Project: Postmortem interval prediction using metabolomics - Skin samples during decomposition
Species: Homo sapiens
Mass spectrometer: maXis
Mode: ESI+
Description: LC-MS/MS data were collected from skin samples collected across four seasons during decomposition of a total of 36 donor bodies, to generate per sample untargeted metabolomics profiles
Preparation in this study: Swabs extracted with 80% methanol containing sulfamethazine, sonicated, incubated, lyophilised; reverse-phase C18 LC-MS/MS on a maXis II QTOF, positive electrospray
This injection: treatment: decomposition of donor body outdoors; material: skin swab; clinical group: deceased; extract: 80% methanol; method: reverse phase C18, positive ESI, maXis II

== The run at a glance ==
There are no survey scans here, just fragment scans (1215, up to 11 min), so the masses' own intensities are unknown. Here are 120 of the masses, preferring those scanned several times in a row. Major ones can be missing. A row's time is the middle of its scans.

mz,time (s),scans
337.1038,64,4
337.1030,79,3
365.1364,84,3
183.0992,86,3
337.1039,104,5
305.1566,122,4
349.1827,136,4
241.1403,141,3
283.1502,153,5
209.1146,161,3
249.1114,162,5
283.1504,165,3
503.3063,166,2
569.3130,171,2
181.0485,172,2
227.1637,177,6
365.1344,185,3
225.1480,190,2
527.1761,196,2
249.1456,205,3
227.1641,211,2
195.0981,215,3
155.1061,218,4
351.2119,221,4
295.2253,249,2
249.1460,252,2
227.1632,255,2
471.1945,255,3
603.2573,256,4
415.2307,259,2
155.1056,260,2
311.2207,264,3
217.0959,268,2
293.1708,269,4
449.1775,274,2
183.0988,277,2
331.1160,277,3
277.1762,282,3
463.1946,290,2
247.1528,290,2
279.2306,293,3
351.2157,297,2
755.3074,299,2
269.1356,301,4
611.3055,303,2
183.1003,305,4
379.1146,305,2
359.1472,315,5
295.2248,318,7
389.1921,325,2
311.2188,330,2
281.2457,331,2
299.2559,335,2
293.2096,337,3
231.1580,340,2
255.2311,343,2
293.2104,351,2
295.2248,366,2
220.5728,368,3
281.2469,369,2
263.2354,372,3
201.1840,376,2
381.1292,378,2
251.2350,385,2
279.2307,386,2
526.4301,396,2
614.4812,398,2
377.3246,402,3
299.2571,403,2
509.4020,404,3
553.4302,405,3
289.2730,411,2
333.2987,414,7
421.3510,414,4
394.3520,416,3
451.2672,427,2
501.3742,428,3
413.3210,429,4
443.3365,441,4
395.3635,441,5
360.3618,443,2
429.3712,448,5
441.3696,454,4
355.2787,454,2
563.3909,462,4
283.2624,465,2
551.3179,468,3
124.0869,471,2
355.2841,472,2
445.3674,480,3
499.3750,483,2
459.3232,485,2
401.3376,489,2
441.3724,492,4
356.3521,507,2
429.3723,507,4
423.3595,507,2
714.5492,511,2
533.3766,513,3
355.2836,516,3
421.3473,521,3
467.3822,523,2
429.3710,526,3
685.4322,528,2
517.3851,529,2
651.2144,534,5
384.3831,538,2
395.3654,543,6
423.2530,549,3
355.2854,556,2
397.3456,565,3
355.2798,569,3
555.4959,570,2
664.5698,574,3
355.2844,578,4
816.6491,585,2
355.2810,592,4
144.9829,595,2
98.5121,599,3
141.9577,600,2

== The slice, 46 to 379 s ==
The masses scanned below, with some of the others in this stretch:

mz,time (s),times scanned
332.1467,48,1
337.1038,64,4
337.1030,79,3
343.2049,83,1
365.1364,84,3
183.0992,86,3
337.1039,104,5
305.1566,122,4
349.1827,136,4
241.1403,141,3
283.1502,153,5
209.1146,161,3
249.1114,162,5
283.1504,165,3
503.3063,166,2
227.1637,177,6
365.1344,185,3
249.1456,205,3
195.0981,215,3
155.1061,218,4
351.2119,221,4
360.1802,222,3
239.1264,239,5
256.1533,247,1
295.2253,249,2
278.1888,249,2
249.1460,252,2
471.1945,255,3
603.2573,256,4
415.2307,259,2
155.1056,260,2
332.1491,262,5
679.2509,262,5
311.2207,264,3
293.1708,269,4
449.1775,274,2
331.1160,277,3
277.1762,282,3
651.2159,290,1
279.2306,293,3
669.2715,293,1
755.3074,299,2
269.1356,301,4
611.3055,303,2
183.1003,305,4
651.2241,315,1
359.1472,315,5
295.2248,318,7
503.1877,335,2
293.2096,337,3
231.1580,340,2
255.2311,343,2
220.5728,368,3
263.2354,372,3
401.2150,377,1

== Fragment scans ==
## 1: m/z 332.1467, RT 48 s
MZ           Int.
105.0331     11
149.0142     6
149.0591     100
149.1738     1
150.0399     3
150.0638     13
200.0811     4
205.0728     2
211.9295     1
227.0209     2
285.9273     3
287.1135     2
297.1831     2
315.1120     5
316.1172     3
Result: Best structure, with high confidence: Diethylene glycol dibenzoate, O=C(OCCOCCOC(=O)c1ccccc1)c1ccccc1 (C18H18O5, [M+NH4]+). (p = 0.95). Likely class: Benzene and substituted derivatives.
Ranked candidates for C18H18O5 [M+NH4]+: Diethylene glycol dibenzoate, O=C(OCCOCCOC(=O)c1ccccc1)c1ccccc1: 0.95 | other: 0.05
Peak formulas, by exact mass: 105.0331 C7H5O+ benzoyl | 149.0591 C9H9O2+

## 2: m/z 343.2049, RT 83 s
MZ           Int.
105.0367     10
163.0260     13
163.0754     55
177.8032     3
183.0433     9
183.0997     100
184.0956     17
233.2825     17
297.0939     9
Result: Composition C16H32NaO6+; not identified further. (p = 0.97).
Peak formulas, by exact mass: 163.0754 C10H11O2+

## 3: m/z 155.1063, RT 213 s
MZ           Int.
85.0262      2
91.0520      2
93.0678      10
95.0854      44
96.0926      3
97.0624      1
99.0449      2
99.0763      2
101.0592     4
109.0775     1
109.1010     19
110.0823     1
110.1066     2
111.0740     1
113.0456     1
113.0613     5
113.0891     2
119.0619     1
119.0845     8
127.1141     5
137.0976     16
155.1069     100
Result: Composition C9H15O2+; not identified further. (p = 1.00).
Peak formulas, by exact mass: 95.0854 C7H11+ (C2H4O2 lost) | 101.0592 C5H9O2+ (C4H6 lost) | 109.1010 C8H13+ (CH2O2 lost) | 113.0613 C6H9O2+ (C3H6 lost) | 119.0845 C9H11+ (2 H2O lost) | 137.0976 C9H13O+ (H2O lost) | 155.1069 C9H15O2+ precursor

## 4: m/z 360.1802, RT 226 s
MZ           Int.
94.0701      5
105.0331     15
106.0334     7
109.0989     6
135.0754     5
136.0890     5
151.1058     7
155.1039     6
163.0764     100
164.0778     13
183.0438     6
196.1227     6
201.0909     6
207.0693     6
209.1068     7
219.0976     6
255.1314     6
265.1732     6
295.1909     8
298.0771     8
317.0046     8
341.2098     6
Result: Composition C20H26NO5+; not identified further. (p = 0.91).
Peak formulas, by exact mass: 105.0331 C7H5O+ | 163.0764 C10H11O2+ | 183.0438 C12H7O2+ | 201.0909 C13H13O2+

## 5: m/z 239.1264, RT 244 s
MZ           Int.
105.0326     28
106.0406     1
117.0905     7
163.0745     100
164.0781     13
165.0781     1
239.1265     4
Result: Likely formula C13H18O4 ([M+H]+, ion C13H19O4+). (p = 1.00). Likely class: Benzene and substituted derivatives.
Peak formulas, by exact mass: 105.0326 C7H5O+ | 117.0905 C6H13O2+ | 163.0745 C10H11O2+ (C3H8O2 lost) | 239.1265 C13H19O4+ precursor

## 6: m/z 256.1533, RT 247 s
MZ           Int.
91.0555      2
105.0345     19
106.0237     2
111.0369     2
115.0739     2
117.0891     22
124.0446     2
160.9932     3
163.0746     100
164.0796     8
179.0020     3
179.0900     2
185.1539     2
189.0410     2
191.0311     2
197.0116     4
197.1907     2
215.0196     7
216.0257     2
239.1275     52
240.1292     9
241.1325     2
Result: Likely formula C13H18O4 ([M+NH4]+, ion C13H22NO4+). (p = 0.95). Likely class: Benzene and substituted derivatives.
Ranked candidates for C13H18O4 [M+NH4]+: 1-(2-hydroxypropoxy)propan-2-yl benzoate, CC(O)COCC(C)OC(=O)c1ccccc1: 0.28 | 1-(1-hydroxypropan-2-yloxy)propan-2-yl benzoate, CC(CO)OCC(C)OC(=O)c1ccccc1: 0.09 | 2-(2-hydroxypropoxy)propyl benzoate, CC(O)COC(C)COC(=O)c1ccccc1: 0.07 | 2-(1-hydroxypropan-2-yloxy)propyl benzoate, CC(CO)OC(C)COC(=O)c1ccccc1: 0.03 | other: 0.53
Peak formulas, by exact mass: 105.0345 C7H5O+ | 163.0746 C10H11O2+ | 239.1275 C13H19O4+ (NH3 lost)

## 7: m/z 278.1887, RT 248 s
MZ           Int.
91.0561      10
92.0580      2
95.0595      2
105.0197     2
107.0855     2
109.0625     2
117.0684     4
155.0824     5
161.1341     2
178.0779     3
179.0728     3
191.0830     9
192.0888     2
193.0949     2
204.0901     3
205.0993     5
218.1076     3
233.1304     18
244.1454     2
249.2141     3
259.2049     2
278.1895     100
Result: Composition C20H24N+; not identified further. (p = 0.99). Likely class: Dibenzocycloheptenes.
Peak formulas, by exact mass: 91.0561 C7H7+ | 107.0855 C8H11+ | 117.0684 C9H9+ | 161.1341 C12H17+ | 205.0993 C16H13+ (C4H11N lost) | 233.1304 C18H17+ (C2H7N lost) | 278.1895 C20H24N+ precursor

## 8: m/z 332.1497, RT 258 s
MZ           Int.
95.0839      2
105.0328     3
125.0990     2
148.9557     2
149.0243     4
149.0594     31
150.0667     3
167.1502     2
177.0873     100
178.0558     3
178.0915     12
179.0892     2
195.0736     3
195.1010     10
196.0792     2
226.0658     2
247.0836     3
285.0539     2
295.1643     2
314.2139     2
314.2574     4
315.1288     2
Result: Tentative composition C18H22NO5+. A better scan would help confirm this. Much of the strong signal is not assigned to this ion.

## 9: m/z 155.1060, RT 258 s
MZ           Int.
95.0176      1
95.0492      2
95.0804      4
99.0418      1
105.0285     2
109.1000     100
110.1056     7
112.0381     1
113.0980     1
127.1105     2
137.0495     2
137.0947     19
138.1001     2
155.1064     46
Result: Likely formula C9H14O2 ([M+H]+, ion C9H15O2+). (p = 0.98).
Ranked candidates for C9H14O2 [M+H]+: 2-nonen-4-olide, CCCCCC1C=CC(=O)O1: 0.43 | 2-butan-2-yl-2,3-dihydropyran-6-one, CCC(C)C1CC=CC(=O)O1: 0.05 | 2-butyl-3-methyl-2H-furan-5-one, CCCCC1OC(=O)C=C1C: 0.03 | other: 0.49
Peak formulas, by exact mass: 109.1000 C8H13+ (CH2O2 lost) | 137.0947 C9H13O+ (H2O lost) | 155.1064 C9H15O2+ precursor

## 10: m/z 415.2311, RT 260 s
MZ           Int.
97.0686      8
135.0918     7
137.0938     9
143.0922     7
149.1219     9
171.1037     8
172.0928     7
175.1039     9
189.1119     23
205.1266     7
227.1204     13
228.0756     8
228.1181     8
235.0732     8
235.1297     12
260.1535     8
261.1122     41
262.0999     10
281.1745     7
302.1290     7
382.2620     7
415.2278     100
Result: Unknown.

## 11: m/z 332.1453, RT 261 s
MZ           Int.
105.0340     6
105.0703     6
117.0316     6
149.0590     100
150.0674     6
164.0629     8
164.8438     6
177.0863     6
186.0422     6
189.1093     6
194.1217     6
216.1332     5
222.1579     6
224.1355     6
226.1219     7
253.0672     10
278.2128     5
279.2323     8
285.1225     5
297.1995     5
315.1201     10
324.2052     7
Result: Likely formula C18H18O5 ([M+NH4]+, ion C18H22NO5+). A better scan would help confirm this. (p = 0.86).
Ranked candidates for C18H18O5 [M+NH4]+: Diethylene glycol dibenzoate, O=C(OCCOCCOC(=O)c1ccccc1)c1ccccc1: 0.43 | other: 0.57
Peak formulas, by exact mass: 105.0340 C7H5O+ | 105.0703 C8H9+ | 149.0590 C9H9O2+ | 226.1219 C15H16NO+ | 315.1201 C18H19O5+ (NH3 lost)

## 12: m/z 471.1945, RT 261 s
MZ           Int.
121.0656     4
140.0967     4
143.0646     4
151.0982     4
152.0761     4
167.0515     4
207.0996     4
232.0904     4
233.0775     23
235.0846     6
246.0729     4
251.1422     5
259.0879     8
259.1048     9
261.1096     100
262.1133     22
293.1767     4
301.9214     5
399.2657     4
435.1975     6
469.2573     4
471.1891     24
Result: Likely formula C24H32O8 ([M+Na]+, ion C24H32NaO8+). A better scan would help confirm this. (p = 0.75).
Peak formulas, by exact mass: 121.0656 C8H9O+ | 151.0982 C6H15O4+ | 233.0775 C11H14NaO4+ | 293.1767 C17H25O4+

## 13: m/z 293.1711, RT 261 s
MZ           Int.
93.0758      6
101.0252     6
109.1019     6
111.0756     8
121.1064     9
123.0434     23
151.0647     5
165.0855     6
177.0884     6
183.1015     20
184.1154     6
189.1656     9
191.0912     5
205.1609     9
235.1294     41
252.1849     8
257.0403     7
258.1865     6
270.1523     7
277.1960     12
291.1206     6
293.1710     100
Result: Tentative composition C15H26NaO4+. (p = 0.54).
Peak formulas, by exact mass: 101.0252 C4H5O3+ | 109.1019 C8H13+ | 177.0884 C9H14NaO2+ | 183.1015 C10H15O3+ | 189.1656 C14H21+ | 205.1609 C14H21O+ | 235.1294 C12H20NaO3+ (C3H6O lost) | 293.1710 C15H26NaO4+ precursor

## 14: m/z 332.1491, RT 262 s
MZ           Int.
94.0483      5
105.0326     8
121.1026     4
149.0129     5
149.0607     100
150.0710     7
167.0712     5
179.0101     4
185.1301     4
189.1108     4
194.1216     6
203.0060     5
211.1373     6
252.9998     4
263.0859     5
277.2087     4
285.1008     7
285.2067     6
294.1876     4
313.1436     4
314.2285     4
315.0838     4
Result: Tentative composition C18H22NO5+. (p = 0.51).
Peak formulas, by exact mass: 94.0483 C2H8NO3+ | 105.0326 C7H5O+ | 149.0607 C9H9O2+ | 167.0712 C9H11O3+ | 189.1108 C9H17O4+

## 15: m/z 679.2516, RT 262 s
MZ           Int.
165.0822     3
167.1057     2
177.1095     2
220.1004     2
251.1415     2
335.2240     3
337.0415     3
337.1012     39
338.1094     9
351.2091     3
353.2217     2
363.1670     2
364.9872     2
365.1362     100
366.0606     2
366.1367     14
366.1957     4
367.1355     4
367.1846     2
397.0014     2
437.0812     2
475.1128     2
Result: Ranked ion formulas (unconfirmed): C33H44O13P+, score 0.10.

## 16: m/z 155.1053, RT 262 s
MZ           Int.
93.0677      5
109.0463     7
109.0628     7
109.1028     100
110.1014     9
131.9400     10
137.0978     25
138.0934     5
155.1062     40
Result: Likely formula C9H14O2 ([M+H]+, ion C9H15O2+). A better scan would help confirm this. (p = 0.84).
Peak formulas, by exact mass: 109.1028 C8H13+ (CH2O2 lost) | 137.0978 C9H13O+ (H2O lost) | 155.1062 C9H15O2+ precursor

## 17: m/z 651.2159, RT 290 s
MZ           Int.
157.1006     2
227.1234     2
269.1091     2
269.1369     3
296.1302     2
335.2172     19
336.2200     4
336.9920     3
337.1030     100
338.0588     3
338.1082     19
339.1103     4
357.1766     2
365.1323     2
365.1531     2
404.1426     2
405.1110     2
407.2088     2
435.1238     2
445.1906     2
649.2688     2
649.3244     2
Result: Composition C36H36NaO10+; not identified further. (p = 0.98)

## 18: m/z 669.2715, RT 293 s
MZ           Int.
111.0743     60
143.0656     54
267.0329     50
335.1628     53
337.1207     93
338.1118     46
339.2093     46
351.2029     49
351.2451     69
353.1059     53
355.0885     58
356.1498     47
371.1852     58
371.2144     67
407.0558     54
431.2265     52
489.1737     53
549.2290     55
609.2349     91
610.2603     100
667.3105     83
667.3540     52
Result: Formula only (level 4): C36H39F3N2O7, [M+H]+.
Peak formulas, by exact mass: 111.0743 C3H9F2N2+ | 143.0656 C8H9F2+ | 351.2029 C20H26F3N2+ | 610.2603 C34H38F2NO7+ (C2H2FN lost)

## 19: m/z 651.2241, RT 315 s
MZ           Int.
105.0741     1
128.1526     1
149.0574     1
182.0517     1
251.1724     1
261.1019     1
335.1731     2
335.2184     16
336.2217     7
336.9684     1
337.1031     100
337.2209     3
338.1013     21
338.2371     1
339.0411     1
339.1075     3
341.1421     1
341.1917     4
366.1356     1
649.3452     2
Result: Composition C36H36NaO10+; not identified further. (p = 0.98)

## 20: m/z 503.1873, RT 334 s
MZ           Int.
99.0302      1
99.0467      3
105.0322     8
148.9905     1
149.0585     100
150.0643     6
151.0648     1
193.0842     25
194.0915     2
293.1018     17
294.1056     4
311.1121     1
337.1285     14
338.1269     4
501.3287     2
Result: Likely formula C26H30O10 ([M+H]+, ion C26H31O10+). (p = 0.99). Likely class: Benzene and substituted derivatives.
Ranked candidates for C26H30O10 [M+H]+: O=C(CCC(=O)OCCOCCOC(=O)c1ccccc1)OCCOCCOC(=O)c1ccccc1 (in silico): 0.22 | other: 0.78
Peak formulas, by exact mass: 105.0322 C7H5O+ | 149.0585 C9H9O2+ | 193.0842 C11H13O3+ | 293.1018 C15H17O6+ | 337.1285 C17H21O7+

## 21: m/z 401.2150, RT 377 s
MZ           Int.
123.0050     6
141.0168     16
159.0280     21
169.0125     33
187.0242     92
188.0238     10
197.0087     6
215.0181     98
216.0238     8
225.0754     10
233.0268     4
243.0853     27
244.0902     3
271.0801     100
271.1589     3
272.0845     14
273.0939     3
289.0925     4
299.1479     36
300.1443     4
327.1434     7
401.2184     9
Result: Likely formula C20H32O8 ([M+H]+, ion C20H33O8+). (p = 0.98). Likely class: Carboxylic acids and derivatives.
Peak formulas, by exact mass: 141.0168 C6H5O4+ | 159.0280 C6H7O5+ | 169.0125 C7H5O5+ | 187.0242 C7H7O6+ | 197.0087 C8H5O6+ | 215.0181 C8H7O7+ | 225.0754 C11H13O5+ | 243.0853 C11H15O6+ | 271.0801 C12H15O7+ | 299.1479 C15H23O6+ | 327.1434 C16H23O7+ (C4H10O lost) | 401.2184 C20H33O8+ precursor

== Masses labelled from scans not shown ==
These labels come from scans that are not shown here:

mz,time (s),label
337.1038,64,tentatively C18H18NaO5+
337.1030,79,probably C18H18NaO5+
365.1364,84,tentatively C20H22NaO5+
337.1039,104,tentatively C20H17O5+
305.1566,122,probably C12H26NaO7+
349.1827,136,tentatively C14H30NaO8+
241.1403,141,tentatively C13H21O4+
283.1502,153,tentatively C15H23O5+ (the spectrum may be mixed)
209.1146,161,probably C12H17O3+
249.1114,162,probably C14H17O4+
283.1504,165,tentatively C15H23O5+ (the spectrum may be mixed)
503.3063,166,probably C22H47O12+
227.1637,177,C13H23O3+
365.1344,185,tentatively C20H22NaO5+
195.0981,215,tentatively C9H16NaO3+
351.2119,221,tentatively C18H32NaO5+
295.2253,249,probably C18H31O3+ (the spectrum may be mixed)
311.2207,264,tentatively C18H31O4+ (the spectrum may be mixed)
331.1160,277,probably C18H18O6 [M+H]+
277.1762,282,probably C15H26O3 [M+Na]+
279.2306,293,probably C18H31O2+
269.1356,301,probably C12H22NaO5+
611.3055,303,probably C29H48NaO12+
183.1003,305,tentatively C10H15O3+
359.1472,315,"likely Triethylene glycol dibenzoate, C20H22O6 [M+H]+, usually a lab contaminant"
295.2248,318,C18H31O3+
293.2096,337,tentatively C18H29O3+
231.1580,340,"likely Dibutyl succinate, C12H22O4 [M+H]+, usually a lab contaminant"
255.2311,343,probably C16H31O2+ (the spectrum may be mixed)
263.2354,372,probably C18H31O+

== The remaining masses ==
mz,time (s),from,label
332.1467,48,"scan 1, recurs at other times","Diethylene glycol dibenzoate, C18H18O5 [M+NH4]+, usually a lab contaminant (perhaps background, or a peak's tail)"
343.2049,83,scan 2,C16H32NaO6+
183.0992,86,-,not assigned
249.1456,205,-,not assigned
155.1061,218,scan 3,C9H15O2+
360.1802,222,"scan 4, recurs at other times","C20H26NO5+ (perhaps background, or a peak's tail)"
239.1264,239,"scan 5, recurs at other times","probably C13H18O4 [M+H]+ (perhaps background, or a peak's tail)"
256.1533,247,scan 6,probably C13H18O4 [M+NH4]+
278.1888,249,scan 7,C20H24N+
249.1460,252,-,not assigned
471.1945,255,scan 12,probably C24H32O8 [M+Na]+
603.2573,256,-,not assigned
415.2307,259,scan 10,not assigned
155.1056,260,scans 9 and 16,probably C9H14O2 [M+H]+
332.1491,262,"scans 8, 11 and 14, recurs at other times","probably C18H18O5 [M+NH4]+ (perhaps background, or a peak's tail)"
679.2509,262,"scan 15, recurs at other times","not assigned (perhaps background, or a peak's tail)"
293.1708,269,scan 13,tentatively C15H26NaO4+
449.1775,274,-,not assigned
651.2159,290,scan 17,C36H36NaO10+
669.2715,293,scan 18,probably C36H39F3N2O7 [M+H]+
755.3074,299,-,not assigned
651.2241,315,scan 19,C36H36NaO10+
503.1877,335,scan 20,probably C26H30O10 [M+H]+
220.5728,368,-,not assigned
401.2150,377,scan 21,probably C20H32O8 [M+H]+